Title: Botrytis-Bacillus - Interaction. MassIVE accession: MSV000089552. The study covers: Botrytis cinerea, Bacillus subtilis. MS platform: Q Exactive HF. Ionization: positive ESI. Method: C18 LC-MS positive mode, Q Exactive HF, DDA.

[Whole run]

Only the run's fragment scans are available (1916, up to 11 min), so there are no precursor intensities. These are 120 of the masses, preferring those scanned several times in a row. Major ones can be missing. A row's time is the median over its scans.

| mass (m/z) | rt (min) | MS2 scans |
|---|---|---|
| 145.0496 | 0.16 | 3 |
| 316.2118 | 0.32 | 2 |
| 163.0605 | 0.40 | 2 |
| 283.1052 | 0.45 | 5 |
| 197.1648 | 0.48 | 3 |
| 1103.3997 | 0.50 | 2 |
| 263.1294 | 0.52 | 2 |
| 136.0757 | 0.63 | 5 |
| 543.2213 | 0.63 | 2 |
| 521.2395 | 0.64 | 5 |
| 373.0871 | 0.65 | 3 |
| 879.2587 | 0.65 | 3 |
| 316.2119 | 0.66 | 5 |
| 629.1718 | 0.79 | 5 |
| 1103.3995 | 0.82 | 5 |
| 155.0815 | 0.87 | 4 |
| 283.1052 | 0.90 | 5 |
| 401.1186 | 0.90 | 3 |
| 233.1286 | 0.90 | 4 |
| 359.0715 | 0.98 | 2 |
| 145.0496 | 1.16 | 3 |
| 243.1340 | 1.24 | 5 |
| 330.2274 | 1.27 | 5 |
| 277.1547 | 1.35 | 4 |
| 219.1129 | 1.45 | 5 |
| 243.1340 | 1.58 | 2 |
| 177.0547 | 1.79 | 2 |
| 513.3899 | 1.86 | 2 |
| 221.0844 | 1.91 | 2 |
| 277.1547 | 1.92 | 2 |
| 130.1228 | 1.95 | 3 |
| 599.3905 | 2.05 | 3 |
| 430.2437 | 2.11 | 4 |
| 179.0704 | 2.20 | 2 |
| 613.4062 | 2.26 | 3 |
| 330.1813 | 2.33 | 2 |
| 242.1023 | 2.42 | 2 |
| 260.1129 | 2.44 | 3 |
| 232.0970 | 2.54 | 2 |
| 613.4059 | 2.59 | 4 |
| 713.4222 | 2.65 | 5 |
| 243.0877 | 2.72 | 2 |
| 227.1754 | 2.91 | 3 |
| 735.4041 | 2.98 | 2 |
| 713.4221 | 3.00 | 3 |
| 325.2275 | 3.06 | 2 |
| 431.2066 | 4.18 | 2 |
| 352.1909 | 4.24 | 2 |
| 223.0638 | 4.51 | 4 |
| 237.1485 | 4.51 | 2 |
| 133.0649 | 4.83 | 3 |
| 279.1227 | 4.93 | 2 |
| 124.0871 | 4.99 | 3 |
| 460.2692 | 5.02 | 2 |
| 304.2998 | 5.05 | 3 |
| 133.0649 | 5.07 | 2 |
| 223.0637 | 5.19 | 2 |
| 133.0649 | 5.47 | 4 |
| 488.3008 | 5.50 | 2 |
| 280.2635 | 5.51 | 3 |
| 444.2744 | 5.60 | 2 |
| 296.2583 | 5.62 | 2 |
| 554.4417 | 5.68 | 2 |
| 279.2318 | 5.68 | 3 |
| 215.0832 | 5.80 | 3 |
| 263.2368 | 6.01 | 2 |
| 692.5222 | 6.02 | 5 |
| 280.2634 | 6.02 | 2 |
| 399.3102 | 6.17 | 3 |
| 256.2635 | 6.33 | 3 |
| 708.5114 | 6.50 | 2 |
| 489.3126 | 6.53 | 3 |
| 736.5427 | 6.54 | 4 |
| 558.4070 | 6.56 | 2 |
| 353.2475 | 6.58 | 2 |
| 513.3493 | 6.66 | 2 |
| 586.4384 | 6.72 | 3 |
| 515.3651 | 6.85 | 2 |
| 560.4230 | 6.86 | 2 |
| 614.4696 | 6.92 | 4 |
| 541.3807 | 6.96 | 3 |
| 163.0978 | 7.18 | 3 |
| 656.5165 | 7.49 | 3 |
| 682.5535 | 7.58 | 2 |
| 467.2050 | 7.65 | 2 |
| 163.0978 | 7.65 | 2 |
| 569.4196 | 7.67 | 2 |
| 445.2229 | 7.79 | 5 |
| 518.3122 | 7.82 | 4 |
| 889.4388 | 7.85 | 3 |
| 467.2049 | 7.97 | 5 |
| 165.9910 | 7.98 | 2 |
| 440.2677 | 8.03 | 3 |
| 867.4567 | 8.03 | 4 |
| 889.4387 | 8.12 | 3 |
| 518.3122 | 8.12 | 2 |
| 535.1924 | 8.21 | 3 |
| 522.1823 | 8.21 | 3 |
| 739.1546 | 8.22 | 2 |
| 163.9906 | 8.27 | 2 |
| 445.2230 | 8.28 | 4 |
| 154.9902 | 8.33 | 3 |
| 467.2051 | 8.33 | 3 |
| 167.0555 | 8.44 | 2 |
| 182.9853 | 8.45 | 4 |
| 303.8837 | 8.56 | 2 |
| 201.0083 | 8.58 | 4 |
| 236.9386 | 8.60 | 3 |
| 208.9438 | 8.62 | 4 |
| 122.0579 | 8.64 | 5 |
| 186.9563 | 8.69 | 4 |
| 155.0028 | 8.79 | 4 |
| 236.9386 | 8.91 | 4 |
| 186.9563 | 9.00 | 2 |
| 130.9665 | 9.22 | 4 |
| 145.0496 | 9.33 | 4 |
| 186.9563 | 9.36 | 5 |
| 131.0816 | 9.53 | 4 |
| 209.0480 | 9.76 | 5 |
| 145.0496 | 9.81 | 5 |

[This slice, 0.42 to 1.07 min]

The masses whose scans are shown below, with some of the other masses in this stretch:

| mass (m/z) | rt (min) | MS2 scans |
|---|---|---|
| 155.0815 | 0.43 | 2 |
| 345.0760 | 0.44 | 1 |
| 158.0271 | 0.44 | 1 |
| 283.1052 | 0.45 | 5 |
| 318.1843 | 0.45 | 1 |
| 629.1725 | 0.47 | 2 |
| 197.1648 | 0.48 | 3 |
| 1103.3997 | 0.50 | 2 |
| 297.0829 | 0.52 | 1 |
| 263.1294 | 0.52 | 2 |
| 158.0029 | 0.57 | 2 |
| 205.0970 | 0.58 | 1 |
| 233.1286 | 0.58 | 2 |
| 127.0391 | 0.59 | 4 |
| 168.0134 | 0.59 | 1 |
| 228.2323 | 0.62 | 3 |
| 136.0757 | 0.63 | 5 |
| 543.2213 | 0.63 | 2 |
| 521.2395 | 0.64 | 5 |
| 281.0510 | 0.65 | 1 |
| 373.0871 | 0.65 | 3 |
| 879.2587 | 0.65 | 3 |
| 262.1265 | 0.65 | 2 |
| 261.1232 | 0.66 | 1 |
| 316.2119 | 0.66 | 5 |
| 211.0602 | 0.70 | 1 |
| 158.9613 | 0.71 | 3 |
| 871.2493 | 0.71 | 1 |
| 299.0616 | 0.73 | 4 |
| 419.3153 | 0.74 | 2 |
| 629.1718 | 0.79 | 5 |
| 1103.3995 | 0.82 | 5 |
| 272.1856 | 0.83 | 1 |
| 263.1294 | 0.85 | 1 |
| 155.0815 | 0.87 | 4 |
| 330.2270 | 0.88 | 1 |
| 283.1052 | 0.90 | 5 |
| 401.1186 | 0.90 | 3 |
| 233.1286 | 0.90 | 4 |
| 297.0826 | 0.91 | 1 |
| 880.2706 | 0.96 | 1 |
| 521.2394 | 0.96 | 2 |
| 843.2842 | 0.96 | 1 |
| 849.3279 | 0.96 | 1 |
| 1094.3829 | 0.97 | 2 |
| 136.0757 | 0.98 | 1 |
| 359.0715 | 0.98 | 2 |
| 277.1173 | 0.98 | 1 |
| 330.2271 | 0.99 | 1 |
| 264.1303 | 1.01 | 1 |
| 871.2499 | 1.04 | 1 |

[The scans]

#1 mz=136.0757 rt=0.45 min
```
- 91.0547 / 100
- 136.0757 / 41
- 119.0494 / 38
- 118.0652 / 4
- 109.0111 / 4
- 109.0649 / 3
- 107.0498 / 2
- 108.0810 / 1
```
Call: The ion is C8H10NO+. Possibly formed in the source.
Peak assignments:
- 136.0757: C8H10NO+ precursor
- 119.0494: C8H7O+ (loss of NH3)
- 118.0652: C8H8N+ (loss of H2O)
- 91.0547: C7H7+ (loss of CH3NO)

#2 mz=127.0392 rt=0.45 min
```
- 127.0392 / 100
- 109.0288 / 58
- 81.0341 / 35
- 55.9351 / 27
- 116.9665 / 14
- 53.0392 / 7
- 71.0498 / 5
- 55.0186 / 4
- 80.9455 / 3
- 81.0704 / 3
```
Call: The ion is C6H7O3+.
Peak assignments:
- 127.0392: C6H7O3+ precursor
- 109.0288: C6H5O2+ (loss of H2O)
- 81.0341: C5H5O+ (loss of CH2O2)
- 71.0498: C4H7O+ (loss of C2O2)
- 55.0186: C3H3O+ (loss of C3H4O2)
- 53.0392: C4H5+ (loss of C2H2O3)

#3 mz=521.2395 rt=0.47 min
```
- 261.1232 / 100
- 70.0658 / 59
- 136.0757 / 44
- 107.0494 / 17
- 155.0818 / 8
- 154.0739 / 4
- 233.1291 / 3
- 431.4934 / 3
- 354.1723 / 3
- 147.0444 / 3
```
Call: The ion is C28H33N4O6+.
Peak assignments:
- 261.1232: C14H17N2O3+
- 155.0818: C7H11N2O2+
- 136.0757: C8H10NO+
- 107.0494: C7H7O+
- 70.0658: C4H8N+

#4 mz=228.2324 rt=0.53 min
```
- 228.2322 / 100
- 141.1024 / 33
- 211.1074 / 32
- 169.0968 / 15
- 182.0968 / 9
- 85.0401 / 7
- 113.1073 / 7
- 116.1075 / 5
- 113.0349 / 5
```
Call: Best ion formula, uncertain: C14H30NO+. A better scan would help confirm this.

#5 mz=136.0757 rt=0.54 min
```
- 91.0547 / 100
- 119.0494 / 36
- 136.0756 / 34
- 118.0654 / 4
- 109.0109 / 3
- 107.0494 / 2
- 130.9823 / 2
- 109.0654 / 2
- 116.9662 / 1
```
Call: The ion is C8H10NO+.
Peak assignments:
- 136.0756: C8H10NO+ precursor
- 119.0494: C8H7O+ (loss of NH3)
- 91.0547: C7H7+ (loss of CH3NO)

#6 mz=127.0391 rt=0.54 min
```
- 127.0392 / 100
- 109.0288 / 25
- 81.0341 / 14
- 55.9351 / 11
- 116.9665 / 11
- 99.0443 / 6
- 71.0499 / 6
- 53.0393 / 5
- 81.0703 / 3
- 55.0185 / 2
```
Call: The ion is C6H7O3+. Class: Pyrans.
Peak assignments:
- 127.0392: C6H7O3+ precursor
- 109.0288: C6H5O2+ (loss of H2O)
- 99.0443: C5H7O2+ (loss of CO)
- 81.0341: C5H5O+ (loss of CH2O2)
- 71.0499: C4H7O+ (loss of C2O2)
- 55.0185: C3H3O+ (loss of C3H4O2)
- 53.0393: C4H5+ (loss of C2H2O3)

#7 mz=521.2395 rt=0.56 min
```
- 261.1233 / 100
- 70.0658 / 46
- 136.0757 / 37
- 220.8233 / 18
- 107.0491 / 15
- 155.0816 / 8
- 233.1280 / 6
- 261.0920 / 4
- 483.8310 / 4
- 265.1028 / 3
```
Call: The ion is C28H33N4O6+.
Peak assignments:
- 261.1233: C14H17N2O3+
- 261.0920: C18H13O2+
- 233.1280: C13H17N2O2+
- 155.0816: C7H11N2O2+
- 136.0757: C8H10NO+
- 107.0491: C7H7O+
- 70.0658: C4H8N+

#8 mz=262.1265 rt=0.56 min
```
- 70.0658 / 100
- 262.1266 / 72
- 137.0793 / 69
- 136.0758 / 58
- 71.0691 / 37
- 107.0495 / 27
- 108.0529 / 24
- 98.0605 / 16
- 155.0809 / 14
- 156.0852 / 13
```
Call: cyclo(tyrosyl-prolyl), O=C1NC(Cc2ccc(O)cc2)C(=O)N2CCCC12 or a close isomer (C14H16N2O3, [M+H]+). The selected precursor is its M+1 isotope peak.

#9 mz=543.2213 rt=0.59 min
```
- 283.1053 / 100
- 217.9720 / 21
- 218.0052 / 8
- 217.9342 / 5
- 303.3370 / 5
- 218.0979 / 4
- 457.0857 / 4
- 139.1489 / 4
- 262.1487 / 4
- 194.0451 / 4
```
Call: The ion is C28H32N4NaO6+. Another ion of the same compound would help confirm this.
Peak assignments:
- 283.1053: C14H16N2NaO3+
- 139.1489: C10H19+

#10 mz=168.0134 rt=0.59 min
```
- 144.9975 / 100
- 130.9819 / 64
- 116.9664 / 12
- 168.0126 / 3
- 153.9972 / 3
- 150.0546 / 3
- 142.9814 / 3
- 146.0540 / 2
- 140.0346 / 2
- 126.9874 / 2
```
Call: Reads as inorganic or metal-containing ion. A better scan would help confirm this.

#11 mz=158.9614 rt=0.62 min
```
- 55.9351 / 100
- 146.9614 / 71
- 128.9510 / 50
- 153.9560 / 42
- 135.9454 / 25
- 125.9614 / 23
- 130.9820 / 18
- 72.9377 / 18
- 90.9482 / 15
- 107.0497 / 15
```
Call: Reads as salt cluster ion.

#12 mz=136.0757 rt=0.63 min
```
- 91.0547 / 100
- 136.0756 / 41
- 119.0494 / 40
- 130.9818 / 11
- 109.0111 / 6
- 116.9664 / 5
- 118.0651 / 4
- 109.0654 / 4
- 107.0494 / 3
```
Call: The ion is C8H10NO+.
Peak assignments:
- 136.0756: C8H10NO+ precursor
- 119.0494: C8H7O+ (loss of NH3)
- 118.0651: C8H8N+ (loss of H2O)
- 91.0547: C7H7+ (loss of CH3NO)

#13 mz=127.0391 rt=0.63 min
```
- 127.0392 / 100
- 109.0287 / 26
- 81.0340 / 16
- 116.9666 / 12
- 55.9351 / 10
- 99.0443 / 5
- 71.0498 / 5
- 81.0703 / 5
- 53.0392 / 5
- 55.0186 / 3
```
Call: The ion is C6H7O3+.
Peak assignments:
- 127.0392: C6H7O3+ precursor
- 109.0287: C6H5O2+ (loss of H2O)
- 99.0443: C5H7O2+ (loss of CO)
- 81.0340: C5H5O+ (loss of CH2O2)
- 71.0498: C4H7O+ (loss of C2O2)
- 55.0186: C3H3O+ (loss of C3H4O2)
- 53.0392: C4H5+ (loss of C2H2O3)

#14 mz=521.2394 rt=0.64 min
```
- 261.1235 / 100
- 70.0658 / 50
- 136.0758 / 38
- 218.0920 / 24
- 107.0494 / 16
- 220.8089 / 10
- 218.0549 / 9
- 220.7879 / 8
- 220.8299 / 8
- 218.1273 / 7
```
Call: The ion is C28H33N4O6+.
Peak assignments:
- 261.1235: C14H17N2O3+
- 218.0920: C11H12N3O2+
- 136.0758: C8H10NO+
- 107.0494: C7H7O+
- 70.0658: C4H8N+

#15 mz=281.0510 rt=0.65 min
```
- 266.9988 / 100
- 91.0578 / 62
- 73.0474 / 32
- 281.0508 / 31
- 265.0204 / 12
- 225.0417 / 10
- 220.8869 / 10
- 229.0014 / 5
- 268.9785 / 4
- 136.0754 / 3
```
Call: Reads as siloxane background ion.

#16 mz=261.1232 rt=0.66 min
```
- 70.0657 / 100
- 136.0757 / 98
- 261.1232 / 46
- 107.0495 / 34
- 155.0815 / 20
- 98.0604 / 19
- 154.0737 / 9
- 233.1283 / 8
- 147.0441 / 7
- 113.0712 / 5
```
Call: Level 2: cyclo(tyrosyl-prolyl) | C14H16N2O3 | [M+H]+ | O=C1C(Cc2ccc(O)cc2)N=C(O)C2CCCN12.
Peak assignments:
- 261.1232: C14H17N2O3+ precursor
- 233.1283: C13H17N2O2+ (loss of CO)
- 155.0815: C7H11N2O2+ (loss of C7H6O)
- 147.0441: C9H7O2+ (loss of C5H10N2O)
- 136.0757: C8H10NO+ tyrosine immonium
- 113.0712: C5H9N2O+ (loss of C9H8O2)
- 107.0495: C7H7O+ hydroxybenzyl
- 98.0604: C5H8NO+ (loss of C9H9NO2)
- 70.0657: C4H8N+ pyrrolinium (proline/pyrrolidine immonium)

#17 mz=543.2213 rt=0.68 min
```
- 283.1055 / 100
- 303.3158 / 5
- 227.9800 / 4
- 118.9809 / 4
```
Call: cyclo(tyrosyl-prolyl), O=C1NC(Cc2ccc(O)cc2)C(=O)N2CCCC12 or a close isomer (C14H16N2O3, [2M+Na]+). Another ion of the same compound would help confirm this.
Peak assignments:
- 283.1055: C14H16N2NaO3+

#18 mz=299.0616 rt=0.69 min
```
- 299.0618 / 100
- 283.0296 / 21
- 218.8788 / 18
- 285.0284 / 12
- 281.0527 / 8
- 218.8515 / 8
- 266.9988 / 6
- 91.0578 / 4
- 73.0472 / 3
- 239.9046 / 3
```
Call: Reads as metal adduct ion.

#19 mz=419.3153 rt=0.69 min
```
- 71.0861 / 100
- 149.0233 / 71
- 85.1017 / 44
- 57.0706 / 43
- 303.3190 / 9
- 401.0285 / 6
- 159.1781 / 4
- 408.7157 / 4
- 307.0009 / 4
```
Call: C26H43O4+; most likely C26H42O4 as [M+H]+. No structure assigned.
Peak assignments:
- 149.0233: C8H5O3+
- 85.1017: C6H13+
- 71.0861: C5H11+
- 57.0706: C4H9+

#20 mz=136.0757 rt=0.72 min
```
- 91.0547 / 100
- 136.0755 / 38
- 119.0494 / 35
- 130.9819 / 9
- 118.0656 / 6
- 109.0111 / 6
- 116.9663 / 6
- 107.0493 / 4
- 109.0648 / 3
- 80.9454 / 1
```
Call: The ion is C8H10NO+.
Peak assignments:
- 136.0755: C8H10NO+ precursor
- 119.0494: C8H7O+ (loss of NH3)
- 118.0656: C8H8N+ (loss of H2O)
- 91.0547: C7H7+ (loss of CH3NO)

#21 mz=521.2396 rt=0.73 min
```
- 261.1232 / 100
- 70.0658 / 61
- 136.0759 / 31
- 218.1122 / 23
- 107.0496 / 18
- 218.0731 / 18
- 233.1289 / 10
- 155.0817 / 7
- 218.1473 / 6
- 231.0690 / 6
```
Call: Comes out with scan 17, and together they fit one molecule, C14H16N2O3, as [2M+Na]+ there and [2M+H]+ here. That would make the ion C28H33N4O6+.
Peak assignments:
- 261.1232: C14H17N2O3+
- 233.1289: C13H17N2O2+
- 218.0731: C16H10O+•
- 155.0817: C7H11N2O2+
- 136.0759: C8H10NO+
- 107.0496: C7H7O+
- 70.0658: C4H8N+

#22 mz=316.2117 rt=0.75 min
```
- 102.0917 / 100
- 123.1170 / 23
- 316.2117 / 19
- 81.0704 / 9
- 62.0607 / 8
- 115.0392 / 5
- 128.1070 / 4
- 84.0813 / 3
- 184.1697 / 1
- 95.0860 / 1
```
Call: C16H30NO5+; most likely C16H29NO5 as [M+H]+. No structure assigned. Class: Fatty Acyls.
Peak assignments:
- 316.2117: C16H30NO5+ precursor
- 123.1170: C9H15+ (loss of C7H15NO5)
- 115.0392: C5H7O3+
- 102.0917: C5H12NO+
- 81.0704: C6H9+
- 62.0607: C2H8NO+
Candidates for C16H29NO5 [M+H]+, with the chance of each:
- COC(=O)CCC(=O)OCCN1C(C)(C)CC(O)CC1(C)C: 0.11
- CC1(C)CC(OC(=O)CCCC(=O)O)CC(C)(C)N1CCO (in silico): 0.03
- COC(=O)CCC(=O)OC1CC(C)(C)N(CCO)C(C)(C)C1 (in silico): 0.03
- not listed: 0.83

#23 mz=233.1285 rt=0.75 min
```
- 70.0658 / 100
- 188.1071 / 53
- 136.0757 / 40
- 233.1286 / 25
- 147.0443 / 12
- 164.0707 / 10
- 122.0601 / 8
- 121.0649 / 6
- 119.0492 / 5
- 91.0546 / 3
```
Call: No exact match. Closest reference: tyrosyl-proline, NC(Cc1ccc(O)cc1)C(=O)N1CCCC1C(=O)O ([M+H]+ 279.1339), shifted by -46.0055 (-CH2O2). Formula C13H16N2O2, [M+H]+. The scaffold is a hypothesis.
Peak assignments:
- 233.1286: C13H17N2O2+ precursor
- 188.1071: C12H14NO+ (loss of CH3NO)
- 147.0443: C9H7O2+ (loss of C4H10N2)
- 136.0757: C8H10NO+ (loss of C5H7NO)
- 121.0649: C8H9O+ (loss of C5H8N2O)
- 119.0492: C8H7O+ (loss of C5H10N2O)
- 91.0546: C7H7+ (loss of C6H10N2O2)
- 70.0658: C4H8N+ (loss of C9H9NO2)

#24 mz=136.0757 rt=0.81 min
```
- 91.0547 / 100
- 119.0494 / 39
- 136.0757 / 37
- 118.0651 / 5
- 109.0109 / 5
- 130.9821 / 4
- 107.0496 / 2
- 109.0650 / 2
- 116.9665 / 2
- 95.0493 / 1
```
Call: The ion is C8H10NO+.
Peak assignments:
- 136.0757: C8H10NO+ precursor
- 119.0494: C8H7O+ (loss of NH3)
- 118.0651: C8H8N+ (loss of H2O)
- 91.0547: C7H7+ (loss of CH3NO)

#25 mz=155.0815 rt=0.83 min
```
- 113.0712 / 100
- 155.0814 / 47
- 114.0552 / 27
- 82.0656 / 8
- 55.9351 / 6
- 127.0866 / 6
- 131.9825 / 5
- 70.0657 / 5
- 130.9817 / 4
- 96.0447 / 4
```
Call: C7H11N2O2+; most likely C7H10N2O2 as [M+H]+. No structure assigned.
Peak assignments:
- 155.0814: C7H11N2O2+ precursor
- 127.0866: C6H11N2O+ (loss of CO)
- 114.0552: C5H8NO2+ (loss of C2H3N)
- 113.0712: C5H9N2O+ (loss of C2H2O)
- 82.0656: C5H8N+ (loss of C2H3NO2)
- 70.0657: C4H8N+ (loss of C3H3NO2)

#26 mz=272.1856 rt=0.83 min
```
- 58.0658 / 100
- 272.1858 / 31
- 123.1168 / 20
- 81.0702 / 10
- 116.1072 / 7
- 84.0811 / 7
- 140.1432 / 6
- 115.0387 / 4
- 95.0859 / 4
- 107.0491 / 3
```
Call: C14H26NO4+; most likely C14H25NO4 as [M+H]+. No structure assigned.
Peak assignments:
- 272.1858: C14H26NO4+ precursor
- 140.1432: C9H18N+ (loss of C5H8O4)
- 123.1168: C9H15+ (loss of C5H11NO4)
- 116.1072: C6H14NO+ (loss of C8H12O3)
- 84.0811: C5H10N+ (loss of C9H16O4)
- 81.0702: C6H9+ (loss of C8H17NO4)
- 58.0658: C3H8N+
Candidates for C14H25NO4 [M+H]+, with the chance of each:
- COC(=O)CCC(=O)OC1CC(C)(C)NC(C)(C)C1: 0.25
- CC1(C)CC(OC(=O)CCCC(=O)O)CC(C)(C)N1: 0.23
- CC(CC(=O)OC1CC(C)(C)NC(C)(C)C1)C(=O)O: 0.04
- not listed: 0.48

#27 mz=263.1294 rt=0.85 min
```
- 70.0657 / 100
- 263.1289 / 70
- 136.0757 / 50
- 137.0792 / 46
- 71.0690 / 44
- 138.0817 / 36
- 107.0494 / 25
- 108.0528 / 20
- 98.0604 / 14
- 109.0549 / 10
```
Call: Small ions: 107.0494 C7H7O+, 70.0657 C4H8N+. No confident formula. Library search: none.

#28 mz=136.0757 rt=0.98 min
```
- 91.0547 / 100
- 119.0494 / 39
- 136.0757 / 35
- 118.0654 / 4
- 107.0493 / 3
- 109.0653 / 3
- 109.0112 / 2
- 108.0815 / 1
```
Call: The ion is C8H10NO+.
Peak assignments:
- 136.0757: C8H10NO+ precursor
- 119.0494: C8H7O+ (loss of NH3)
- 118.0654: C8H8N+ (loss of H2O)
- 91.0547: C7H7+ (loss of CH3NO)

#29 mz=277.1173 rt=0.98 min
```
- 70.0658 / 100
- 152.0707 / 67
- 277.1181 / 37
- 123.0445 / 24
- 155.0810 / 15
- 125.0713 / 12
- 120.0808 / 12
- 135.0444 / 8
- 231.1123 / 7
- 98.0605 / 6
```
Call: Tentatively JS-3, O=C1NC(Cc2ccc(O)c(O)c2)C(=O)N2CCCC12 or a related isomer (C14H16N2O4, [M+H]+). Class: Carboxylic acids and derivatives.
Peak assignments:
- 277.1181: C14H17N2O4+ precursor
- 231.1123: C13H15N2O2+ (loss of CH2O2)
- 155.0810: C7H11N2O2+ (loss of C7H6O2)
- 152.0707: C8H10NO2+ (loss of C6H7NO2)
- 135.0444: C8H7O2+ (loss of C6H10N2O2)
- 125.0713: C6H9N2O+ (loss of C8H8O3)
- 123.0445: C7H7O2+ (loss of C7H10N2O2)
- 120.0808: C8H10N+ (loss of C6H7NO4)
- 98.0605: C5H8NO+ (loss of C9H9NO3)
- 70.0658: C4H8N+

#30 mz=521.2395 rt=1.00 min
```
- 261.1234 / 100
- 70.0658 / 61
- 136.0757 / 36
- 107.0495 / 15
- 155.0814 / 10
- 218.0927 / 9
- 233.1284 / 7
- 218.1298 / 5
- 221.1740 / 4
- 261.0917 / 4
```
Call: The ion is C28H33N4O6+.
Peak assignments:
- 261.1234: C14H17N2O3+
- 233.1284: C13H17N2O2+
- 218.1298: C12H16N3O+
- 218.0927: C11H12N3O2+
- 155.0814: C7H11N2O2+
- 136.0757: C8H10NO+
- 107.0495: C7H7O+
- 70.0658: C4H8N+

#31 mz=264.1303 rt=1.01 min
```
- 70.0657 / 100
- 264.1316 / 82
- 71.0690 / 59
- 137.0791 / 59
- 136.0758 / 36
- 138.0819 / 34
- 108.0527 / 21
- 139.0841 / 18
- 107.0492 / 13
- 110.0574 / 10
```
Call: Small ions: 136.0758 C8H10NO+, 107.0492 C7H7O+. No confident formula. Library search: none.

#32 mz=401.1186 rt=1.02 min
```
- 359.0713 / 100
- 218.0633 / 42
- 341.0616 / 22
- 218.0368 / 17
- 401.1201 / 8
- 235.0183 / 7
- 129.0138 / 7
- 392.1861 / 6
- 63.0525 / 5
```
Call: Neutral losses: C3H6 to 359.0713. Formula candidates: C22H23Cl2N2O+ 0.25. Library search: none.

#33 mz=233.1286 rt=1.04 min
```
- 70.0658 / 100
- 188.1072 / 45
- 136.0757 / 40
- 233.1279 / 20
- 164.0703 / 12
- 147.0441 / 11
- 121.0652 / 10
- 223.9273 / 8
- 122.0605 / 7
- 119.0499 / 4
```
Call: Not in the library, but it fragments like tyrosyl-proline (NC(Cc1ccc(O)cc1)C(=O)N1CCCC1C(=O)O) offset by -46.0055 = -CH2O2. Formula C13H16N2O2, [M+H]+. Treat the relationship as a lead only.
Peak assignments:
- 233.1279: C13H17N2O2+ precursor
- 188.1072: C12H14NO+ (loss of CH3NO)
- 147.0441: C9H7O2+ (loss of C4H10N2)
- 136.0757: C8H10NO+ (loss of C5H7NO)
- 121.0652: C8H9O+ (loss of C5H8N2O)
- 119.0499: C8H7O+ (loss of C5H10N2O)
- 70.0658: C4H8N+ (loss of C9H9NO2)

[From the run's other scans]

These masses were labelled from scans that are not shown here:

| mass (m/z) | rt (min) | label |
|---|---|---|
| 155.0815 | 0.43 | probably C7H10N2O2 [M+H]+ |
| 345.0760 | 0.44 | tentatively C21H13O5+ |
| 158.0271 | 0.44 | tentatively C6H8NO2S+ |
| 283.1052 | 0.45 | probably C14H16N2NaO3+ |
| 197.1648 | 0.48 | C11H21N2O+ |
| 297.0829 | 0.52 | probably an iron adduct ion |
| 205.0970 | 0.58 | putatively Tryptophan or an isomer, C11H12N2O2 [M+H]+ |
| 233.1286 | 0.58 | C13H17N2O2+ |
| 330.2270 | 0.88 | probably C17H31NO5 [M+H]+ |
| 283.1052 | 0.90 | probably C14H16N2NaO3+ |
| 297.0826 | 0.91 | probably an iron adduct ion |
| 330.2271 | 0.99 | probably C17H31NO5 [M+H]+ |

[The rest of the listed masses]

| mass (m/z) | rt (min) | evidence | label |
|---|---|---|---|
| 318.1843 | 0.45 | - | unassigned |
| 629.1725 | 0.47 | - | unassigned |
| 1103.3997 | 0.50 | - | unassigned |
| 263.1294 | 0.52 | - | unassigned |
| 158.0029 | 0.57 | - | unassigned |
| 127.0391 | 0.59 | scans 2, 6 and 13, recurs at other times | C6H7O3+ (perhaps background, or a peak's tail) |
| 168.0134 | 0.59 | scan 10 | probably an inorganic or metal-containing ion |
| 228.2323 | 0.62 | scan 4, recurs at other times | tentatively C14H30NO+ (perhaps background, or a peak's tail) |
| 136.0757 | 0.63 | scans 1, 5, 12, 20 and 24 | C8H10NO+ |
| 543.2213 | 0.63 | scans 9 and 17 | likely cyclo(tyrosyl-prolyl) or an isomer, C14H16N2O3 [2M+Na]+ |
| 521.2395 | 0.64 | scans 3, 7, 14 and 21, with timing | probably [2M+H]+ of the molecule that gives 543.2213 (likely cyclo(tyrosyl-prolyl) or an isomer) |
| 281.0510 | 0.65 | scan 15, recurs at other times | probably a siloxane background ion (perhaps background, or a peak's tail) |
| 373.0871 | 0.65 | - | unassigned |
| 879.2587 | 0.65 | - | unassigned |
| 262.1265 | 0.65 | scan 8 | perhaps an isotope peak of C14H17N2O3+ |
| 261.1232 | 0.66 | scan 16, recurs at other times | putatively cyclo(tyrosyl-prolyl), C14H16N2O3 [M+H]+ (perhaps background, or a peak's tail) |
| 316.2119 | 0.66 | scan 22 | probably C16H29NO5 [M+H]+ |
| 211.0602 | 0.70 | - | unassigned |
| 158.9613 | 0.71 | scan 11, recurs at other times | probably a salt cluster ion (perhaps background, or a peak's tail) |
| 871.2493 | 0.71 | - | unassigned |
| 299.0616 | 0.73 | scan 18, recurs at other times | probably a metal adduct ion (perhaps background, or a peak's tail) |
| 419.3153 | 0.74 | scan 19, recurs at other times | probably C26H42O4 [M+H]+ (perhaps background, or a peak's tail) |
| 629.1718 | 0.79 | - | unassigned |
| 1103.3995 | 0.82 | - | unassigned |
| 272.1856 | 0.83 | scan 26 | probably C14H25NO4 [M+H]+ |
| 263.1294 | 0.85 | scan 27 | unassigned |
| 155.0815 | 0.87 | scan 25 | probably C7H10N2O2 [M+H]+ |
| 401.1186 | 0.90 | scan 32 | unassigned |
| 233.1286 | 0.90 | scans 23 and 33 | probably C13H16N2O2 [M+H]+ |
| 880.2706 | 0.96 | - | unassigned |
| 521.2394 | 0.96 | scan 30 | C28H33N4O6+ |
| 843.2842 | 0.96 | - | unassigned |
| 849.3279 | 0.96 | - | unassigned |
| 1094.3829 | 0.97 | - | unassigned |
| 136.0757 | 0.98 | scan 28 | C8H10NO+ |
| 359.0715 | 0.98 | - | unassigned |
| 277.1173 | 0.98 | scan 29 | tentatively JS-3 or an isomer, C14H16N2O4 [M+H]+ |
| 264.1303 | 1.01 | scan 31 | unassigned |
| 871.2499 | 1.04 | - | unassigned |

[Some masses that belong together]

- At 0.63 min, 2 masses probably come from one molecule, likely cyclo(tyrosyl-prolyl) or an isomer (C14H16N2O3): 543.2213 [2M+Na]+ and 521.2395 [2M+H]+.